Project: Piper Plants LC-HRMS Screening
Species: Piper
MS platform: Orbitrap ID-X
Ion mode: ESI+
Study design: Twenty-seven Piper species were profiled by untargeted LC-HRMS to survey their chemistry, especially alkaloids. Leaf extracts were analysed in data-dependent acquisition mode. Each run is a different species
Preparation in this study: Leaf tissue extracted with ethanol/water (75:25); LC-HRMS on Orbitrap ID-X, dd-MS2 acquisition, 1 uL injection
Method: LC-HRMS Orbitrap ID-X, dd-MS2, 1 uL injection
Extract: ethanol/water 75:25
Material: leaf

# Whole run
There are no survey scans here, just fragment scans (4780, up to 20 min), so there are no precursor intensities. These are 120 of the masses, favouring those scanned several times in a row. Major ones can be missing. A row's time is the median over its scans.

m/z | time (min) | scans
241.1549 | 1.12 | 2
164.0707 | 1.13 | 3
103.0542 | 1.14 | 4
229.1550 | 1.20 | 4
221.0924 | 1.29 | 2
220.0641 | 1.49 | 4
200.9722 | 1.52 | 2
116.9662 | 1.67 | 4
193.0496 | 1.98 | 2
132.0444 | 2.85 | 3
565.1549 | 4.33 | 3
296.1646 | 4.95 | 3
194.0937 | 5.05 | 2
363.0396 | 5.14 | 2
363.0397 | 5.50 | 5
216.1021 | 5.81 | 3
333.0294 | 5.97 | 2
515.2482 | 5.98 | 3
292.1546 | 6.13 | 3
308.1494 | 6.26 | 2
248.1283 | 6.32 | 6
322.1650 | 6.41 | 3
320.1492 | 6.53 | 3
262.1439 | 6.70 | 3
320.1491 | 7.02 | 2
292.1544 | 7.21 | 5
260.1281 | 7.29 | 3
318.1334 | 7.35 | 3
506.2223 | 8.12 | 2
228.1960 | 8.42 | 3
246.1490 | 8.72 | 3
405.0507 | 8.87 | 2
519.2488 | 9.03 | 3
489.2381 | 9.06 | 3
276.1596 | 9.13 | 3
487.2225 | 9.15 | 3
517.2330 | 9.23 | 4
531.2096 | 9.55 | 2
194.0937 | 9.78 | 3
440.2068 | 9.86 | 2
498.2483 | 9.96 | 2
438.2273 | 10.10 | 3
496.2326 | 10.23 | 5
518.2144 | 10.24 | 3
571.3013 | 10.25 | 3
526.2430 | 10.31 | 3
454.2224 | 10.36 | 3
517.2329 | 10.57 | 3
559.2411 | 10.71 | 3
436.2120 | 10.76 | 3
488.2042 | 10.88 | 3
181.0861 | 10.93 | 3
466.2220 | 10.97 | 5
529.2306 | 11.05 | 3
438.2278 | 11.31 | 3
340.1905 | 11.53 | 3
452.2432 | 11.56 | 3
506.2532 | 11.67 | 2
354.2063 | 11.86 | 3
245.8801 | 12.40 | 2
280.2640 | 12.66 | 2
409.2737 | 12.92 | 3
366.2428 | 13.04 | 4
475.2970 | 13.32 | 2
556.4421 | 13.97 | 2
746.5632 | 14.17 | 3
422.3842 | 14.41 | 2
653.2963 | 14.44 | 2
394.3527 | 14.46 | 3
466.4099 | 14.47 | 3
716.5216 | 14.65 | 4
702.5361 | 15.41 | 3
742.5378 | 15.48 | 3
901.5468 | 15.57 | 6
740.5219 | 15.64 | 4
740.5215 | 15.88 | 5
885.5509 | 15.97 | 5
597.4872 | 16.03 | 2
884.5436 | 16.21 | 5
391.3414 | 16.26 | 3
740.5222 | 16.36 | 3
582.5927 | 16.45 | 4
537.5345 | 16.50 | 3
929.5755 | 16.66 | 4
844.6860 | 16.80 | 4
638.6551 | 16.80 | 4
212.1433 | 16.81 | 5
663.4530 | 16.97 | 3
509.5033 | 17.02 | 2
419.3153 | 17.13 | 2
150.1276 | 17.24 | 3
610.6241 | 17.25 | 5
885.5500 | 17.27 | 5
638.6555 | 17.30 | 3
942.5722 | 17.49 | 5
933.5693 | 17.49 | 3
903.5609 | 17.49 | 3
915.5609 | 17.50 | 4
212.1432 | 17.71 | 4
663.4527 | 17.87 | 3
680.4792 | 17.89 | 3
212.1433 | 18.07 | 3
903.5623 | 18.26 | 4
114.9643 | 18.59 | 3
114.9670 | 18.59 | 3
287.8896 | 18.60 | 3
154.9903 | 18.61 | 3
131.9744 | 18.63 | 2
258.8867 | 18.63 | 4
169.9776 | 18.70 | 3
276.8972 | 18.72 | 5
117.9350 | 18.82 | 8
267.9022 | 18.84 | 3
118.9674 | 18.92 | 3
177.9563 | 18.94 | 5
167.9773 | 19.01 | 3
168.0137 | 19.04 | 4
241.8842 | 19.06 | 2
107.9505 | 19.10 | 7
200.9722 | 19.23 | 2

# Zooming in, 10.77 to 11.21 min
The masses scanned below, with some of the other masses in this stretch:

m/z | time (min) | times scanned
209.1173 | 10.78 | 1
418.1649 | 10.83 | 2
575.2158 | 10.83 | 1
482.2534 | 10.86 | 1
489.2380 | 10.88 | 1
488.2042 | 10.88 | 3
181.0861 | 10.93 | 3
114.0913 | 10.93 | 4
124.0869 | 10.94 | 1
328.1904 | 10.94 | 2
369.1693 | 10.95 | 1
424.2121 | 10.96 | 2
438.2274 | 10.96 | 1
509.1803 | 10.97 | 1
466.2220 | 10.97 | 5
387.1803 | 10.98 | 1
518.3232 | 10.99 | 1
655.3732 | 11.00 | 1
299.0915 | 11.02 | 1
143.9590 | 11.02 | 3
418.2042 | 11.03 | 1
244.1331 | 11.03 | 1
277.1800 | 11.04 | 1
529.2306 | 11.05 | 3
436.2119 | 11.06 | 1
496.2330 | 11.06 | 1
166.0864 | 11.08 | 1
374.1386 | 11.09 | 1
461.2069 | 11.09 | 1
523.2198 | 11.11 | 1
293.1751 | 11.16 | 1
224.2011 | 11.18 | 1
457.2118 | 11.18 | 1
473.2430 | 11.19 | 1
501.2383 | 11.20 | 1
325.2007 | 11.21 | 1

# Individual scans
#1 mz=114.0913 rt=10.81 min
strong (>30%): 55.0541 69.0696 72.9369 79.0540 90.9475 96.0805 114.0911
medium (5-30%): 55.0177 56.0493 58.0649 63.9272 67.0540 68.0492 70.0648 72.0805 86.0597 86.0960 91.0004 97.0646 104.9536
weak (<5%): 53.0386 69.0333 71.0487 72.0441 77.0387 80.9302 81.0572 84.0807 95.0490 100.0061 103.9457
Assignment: C6H12NO+; most likely C6H11NO as [M+H]+. No structure assigned. Estimated probability 0.79.
Peaks: 55.0177 = C3H3O+ | 55.0541 = C4H7+ | 56.0493 = C3H6N+ | 58.0649 = C3H8N+ | 67.0540 = C5H7+ | 68.0492 = C4H6N+ | 69.0333 = C4H5O+ | 69.0696 = C5H9+ | 70.0648 = C4H8N+ | 71.0487 = C4H7O+ | 72.0441 = C3H6NO+ | 72.0805 = C4H10N+ | 79.0540 = C6H7+ | 86.0597 = C4H8NO+ | 86.0960 = C5H12N+ | 96.0805 = C6H10N+ | 97.0646 = C6H9O+ | 114.0911 = C6H12NO+ precursor
Structure candidates, most likely first: Caprolactam, OC1=NCCCCC1 as [M+H]+, p=0.12 | Aminocaproic acid, NCCCCCC(=O)O as [M+H-H2O]+, p=0.04 | Leucine, CC(C)CC(N)C(=O)O as [M+H-H2O]+, p=0.04 | 3-iminohexan-2-one, CCCC(=N)C(C)=O as [M+H]+, p=0.03 | not listed, p=0.77

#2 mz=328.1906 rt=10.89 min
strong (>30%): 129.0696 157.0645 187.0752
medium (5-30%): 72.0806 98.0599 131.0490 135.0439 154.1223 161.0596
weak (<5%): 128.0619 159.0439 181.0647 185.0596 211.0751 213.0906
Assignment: Ion formula C20H26NO3+; adduct and structure open. Estimated probability 1.00. Likely class: Benzodioxoles.
Peaks: 72.0806 = C4H10N+ | 98.0599 = C5H8NO+ | 129.0696 = C10H9+ | 131.0490 = C9H7O+ | 135.0439 = C8H7O2+ | 154.1223 = C9H16NO+ | 157.0645 = C11H9O+ | 159.0439 = C10H7O2+ | 161.0596 = C10H9O2+ | 187.0752 = C12H11O2+ | 211.0751 = C14H11O2+ | 213.0906 = C14H13O2+

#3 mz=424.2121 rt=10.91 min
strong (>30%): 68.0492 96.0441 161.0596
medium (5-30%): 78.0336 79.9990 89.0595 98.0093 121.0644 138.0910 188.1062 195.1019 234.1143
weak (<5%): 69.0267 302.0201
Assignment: Ion formula C25H30NO5+; adduct and structure open. Estimated probability 0.92. Likely class: Steroids and steroid derivatives.
Peaks: 68.0492 = C4H6N+ | 78.0336 = C5H4N+ | 96.0441 = C5H6NO+ | 121.0644 = C8H9O+ | 138.0910 = C8H12NO+ | 161.0596 = C10H9O2+ | 188.1062 = C12H14NO+ | 195.1019 = C11H15O3+

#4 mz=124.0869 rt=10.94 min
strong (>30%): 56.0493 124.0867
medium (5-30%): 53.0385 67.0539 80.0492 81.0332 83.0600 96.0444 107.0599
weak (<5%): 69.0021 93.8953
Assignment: Ion formula C6H10N3+; adduct and structure open. Estimated probability 0.99.
Peaks: 53.0385 = C4H5+ | 56.0493 = C3H6N+ | 67.0539 = C5H7+ | 80.0492 = C5H6N+ | 83.0600 = C4H7N2+ | 107.0599 = C6H7N2+ | 124.0867 = C6H10N3+ precursor

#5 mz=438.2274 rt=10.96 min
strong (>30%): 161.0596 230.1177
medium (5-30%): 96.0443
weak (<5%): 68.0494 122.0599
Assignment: Ion formula C26H32NO5+; adduct and structure open. Estimated probability 0.96.
Peaks: 68.0494 = C4H6N+ | 96.0443 = C5H6NO+ | 161.0596 = C10H9O2+ | 230.1177 = C14H16NO2+

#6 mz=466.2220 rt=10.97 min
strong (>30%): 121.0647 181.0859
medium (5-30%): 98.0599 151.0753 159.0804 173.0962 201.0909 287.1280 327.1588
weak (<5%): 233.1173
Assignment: Ion formula C27H32NO6+; adduct and structure open. Estimated probability 0.94.
Peaks: 98.0599 = C5H8NO+ | 121.0647 = C8H9O+ | 151.0753 = C9H11O2+ | 159.0804 = C11H11O+ | 173.0962 = C12H13O+ | 181.0859 = C10H13O3+ | 201.0909 = C13H13O2+ | 287.1280 = C17H19O4+ | 327.1588 = C20H23O4+

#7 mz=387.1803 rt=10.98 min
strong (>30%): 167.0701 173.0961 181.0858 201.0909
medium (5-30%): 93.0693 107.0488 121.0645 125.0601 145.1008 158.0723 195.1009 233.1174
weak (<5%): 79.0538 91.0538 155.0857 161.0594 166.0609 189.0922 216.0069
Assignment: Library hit: Fragransin B2; C22H28O7; [M+H-H2O]+; COc1cc(C2OC(c3cc(OC)c(O)c(OC)c3)C(C)C2C)cc(OC)c1O. A positional isomer or stereoisomer could give the same spectrum. Class: Lignans, neolignans and related compounds / Furanoid lignans.
Peaks: 107.0488 = C7H7O+ | 121.0645 = C8H9O+ | 145.1008 = C11H13+ | 167.0701 = C9H11O3+ | 173.0961 = C12H13O+ | 181.0858 = C10H13O3+ | 195.1009 = C11H15O3+ | 201.0909 = C13H13O2+ | 233.1174 = C14H17O3+

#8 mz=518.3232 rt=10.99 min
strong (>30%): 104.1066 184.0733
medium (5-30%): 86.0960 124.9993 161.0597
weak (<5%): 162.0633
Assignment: LPC 18:3, C26H48NO7P, [M+H]+; lysophosphatidylcholine by its class-specific fragments. The chain is known only by its carbons and double bonds.
Peaks: 86.0960 = C5H12N+ | 104.1066 = C5H14NO+ | 124.9993 = C2H6O4P+ | 161.0597 = C10H9O2+ | 184.0733 = C5H15NO4P+

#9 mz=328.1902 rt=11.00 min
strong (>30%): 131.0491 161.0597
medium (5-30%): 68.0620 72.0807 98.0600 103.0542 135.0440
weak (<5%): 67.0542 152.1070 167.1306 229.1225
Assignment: Ion formula C20H26NO3+; adduct and structure open. Estimated probability 1.00. Likely class: Benzodioxoles.
Peaks: 72.0807 = C4H10N+ | 98.0600 = C5H8NO+ | 103.0542 = C8H7+ | 131.0491 = C9H7O+ | 135.0440 = C8H7O2+ | 161.0597 = C10H9O2+ | 229.1225 = C15H17O2+

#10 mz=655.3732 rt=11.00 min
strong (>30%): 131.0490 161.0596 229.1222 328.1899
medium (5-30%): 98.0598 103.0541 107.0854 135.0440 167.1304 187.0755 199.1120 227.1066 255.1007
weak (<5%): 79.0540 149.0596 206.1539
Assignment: Ion formula C40H51N2O6+; adduct and structure open. Estimated probability 0.95. Likely class: Benzodioxoles.
Peaks: 98.0598 = C5H8NO+ | 103.0541 = C8H7+ | 107.0854 = C8H11+ | 131.0490 = C9H7O+ | 135.0440 = C8H7O2+ | 161.0596 = C10H9O2+ | 187.0755 = C12H11O2+ | 199.1120 = C14H15O+ | 206.1539 = C13H20NO+ | 227.1066 = C15H15O2+ | 229.1222 = C15H17O2+ | 255.1007 = C16H15O3+ | 328.1899 = C20H26NO3+

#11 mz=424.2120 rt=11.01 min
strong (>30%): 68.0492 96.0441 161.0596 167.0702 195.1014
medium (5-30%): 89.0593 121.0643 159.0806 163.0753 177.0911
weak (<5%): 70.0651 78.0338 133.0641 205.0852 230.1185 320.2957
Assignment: Ion formula probably C25H30NO5+. Estimated probability 0.70.
Peaks: 68.0492 = C4H6N+ | 70.0651 = C4H8N+ | 78.0338 = C5H4N+ | 96.0441 = C5H6NO+ | 121.0643 = C8H9O+ | 133.0641 = C9H9O+ | 159.0806 = C11H11O+ | 161.0596 = C10H9O2+ | 163.0753 = C10H11O2+ | 167.0702 = C9H11O3+ | 177.0911 = C11H13O2+ | 195.1014 = C11H15O3+

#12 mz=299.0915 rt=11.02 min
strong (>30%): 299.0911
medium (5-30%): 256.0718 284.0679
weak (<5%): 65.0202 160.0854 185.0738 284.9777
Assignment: C17H15O5+; most likely C17H14O5 as [M+H]+. No structure assigned. Estimated probability 0.95. Likely class: Flavonoids.
Peaks: 256.0718 = C15H12O4+• | 284.0679 = C16H12O5+• | 299.0911 = C17H15O5+ precursor
Structure candidates for C17H14O5 [M+H]+, most likely first: Apigenin dimethyl ether, COc1ccc(-c2cc(=O)c3c(O)cc(OC)cc3o2)cc1, p=0.18 | not listed, p=0.82

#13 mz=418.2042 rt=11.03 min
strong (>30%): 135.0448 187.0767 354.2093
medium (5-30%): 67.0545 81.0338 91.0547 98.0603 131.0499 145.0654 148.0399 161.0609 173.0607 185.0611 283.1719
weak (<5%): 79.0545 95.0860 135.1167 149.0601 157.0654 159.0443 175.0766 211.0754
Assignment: Fragments with one fitting formula: 98.0603 C5H8NO+, 81.0338 C5H5O+, 67.0545 C5H7+.

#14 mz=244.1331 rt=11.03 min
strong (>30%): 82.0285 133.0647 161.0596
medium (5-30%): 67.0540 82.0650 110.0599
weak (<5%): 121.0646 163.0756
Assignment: Level 3: related to the [M+H]+ ion of Piperlotine A, COc1ccc(C=CC(=O)N2CCCC2)cc1, with +C (+12.0000 Da). Ion C15H18NO2+, neutral C15H17NO2. The scaffold is a hypothesis.
Peaks: 67.0540 = C5H7+ | 82.0650 = C5H8N+ | 110.0599 = C6H8NO+ | 133.0647 = C9H9O+ | 161.0596 = C10H9O2+

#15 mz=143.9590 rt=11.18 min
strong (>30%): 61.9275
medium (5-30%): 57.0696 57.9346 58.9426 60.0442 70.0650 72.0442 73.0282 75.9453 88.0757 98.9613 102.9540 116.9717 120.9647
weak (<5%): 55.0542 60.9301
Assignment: Likely inorganic or metal-containing ion. Estimated probability 0.80.

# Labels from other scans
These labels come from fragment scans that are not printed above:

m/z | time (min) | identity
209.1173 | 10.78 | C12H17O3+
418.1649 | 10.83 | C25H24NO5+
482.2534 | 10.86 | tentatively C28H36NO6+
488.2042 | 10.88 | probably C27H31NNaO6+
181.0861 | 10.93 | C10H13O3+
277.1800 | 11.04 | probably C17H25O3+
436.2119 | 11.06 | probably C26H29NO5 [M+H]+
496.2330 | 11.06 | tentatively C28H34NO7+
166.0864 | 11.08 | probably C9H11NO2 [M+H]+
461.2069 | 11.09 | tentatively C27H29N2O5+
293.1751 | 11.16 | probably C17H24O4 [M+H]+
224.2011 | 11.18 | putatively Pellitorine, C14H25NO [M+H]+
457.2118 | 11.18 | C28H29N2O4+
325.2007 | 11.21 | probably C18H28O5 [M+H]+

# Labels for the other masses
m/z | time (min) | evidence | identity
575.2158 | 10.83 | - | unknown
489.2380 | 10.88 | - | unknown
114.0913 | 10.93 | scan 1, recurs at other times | probably C6H11NO [M+H]+ (perhaps background, or a peak's tail)
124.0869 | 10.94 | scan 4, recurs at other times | C6H10N3+ (perhaps background, or a peak's tail)
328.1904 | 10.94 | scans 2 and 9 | C20H26NO3+
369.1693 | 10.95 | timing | probably [M+H-2H2O]+ of the molecule that gives 387.1803 (putatively Fragransin B2)
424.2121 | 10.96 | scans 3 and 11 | C25H30NO5+
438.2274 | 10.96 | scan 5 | C26H32NO5+
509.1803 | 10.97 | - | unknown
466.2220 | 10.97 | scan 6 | C27H32NO6+
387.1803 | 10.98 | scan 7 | putatively Fragransin B2, C22H28O7 [M+H-H2O]+
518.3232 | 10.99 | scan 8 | LPC 18:3, C26H48NO7P [M+H]+
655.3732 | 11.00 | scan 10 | C40H51N2O6+
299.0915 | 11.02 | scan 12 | probably C17H14O5 [M+H]+
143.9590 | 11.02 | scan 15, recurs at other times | probably an inorganic or metal-containing ion (perhaps background, or a peak's tail)
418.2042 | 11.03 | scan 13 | unknown
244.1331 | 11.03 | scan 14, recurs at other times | probably C15H17NO2 [M+H]+ (perhaps background, or a peak's tail)
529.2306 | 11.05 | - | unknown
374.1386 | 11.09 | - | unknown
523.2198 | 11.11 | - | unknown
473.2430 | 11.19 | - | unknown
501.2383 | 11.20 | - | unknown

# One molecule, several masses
- At 10.98 min, 2 masses probably come from one molecule, putatively Fragransin B2 (C22H28O7): 387.1803 [M+H-H2O]+ and 369.1693 [M+H-2H2O]+.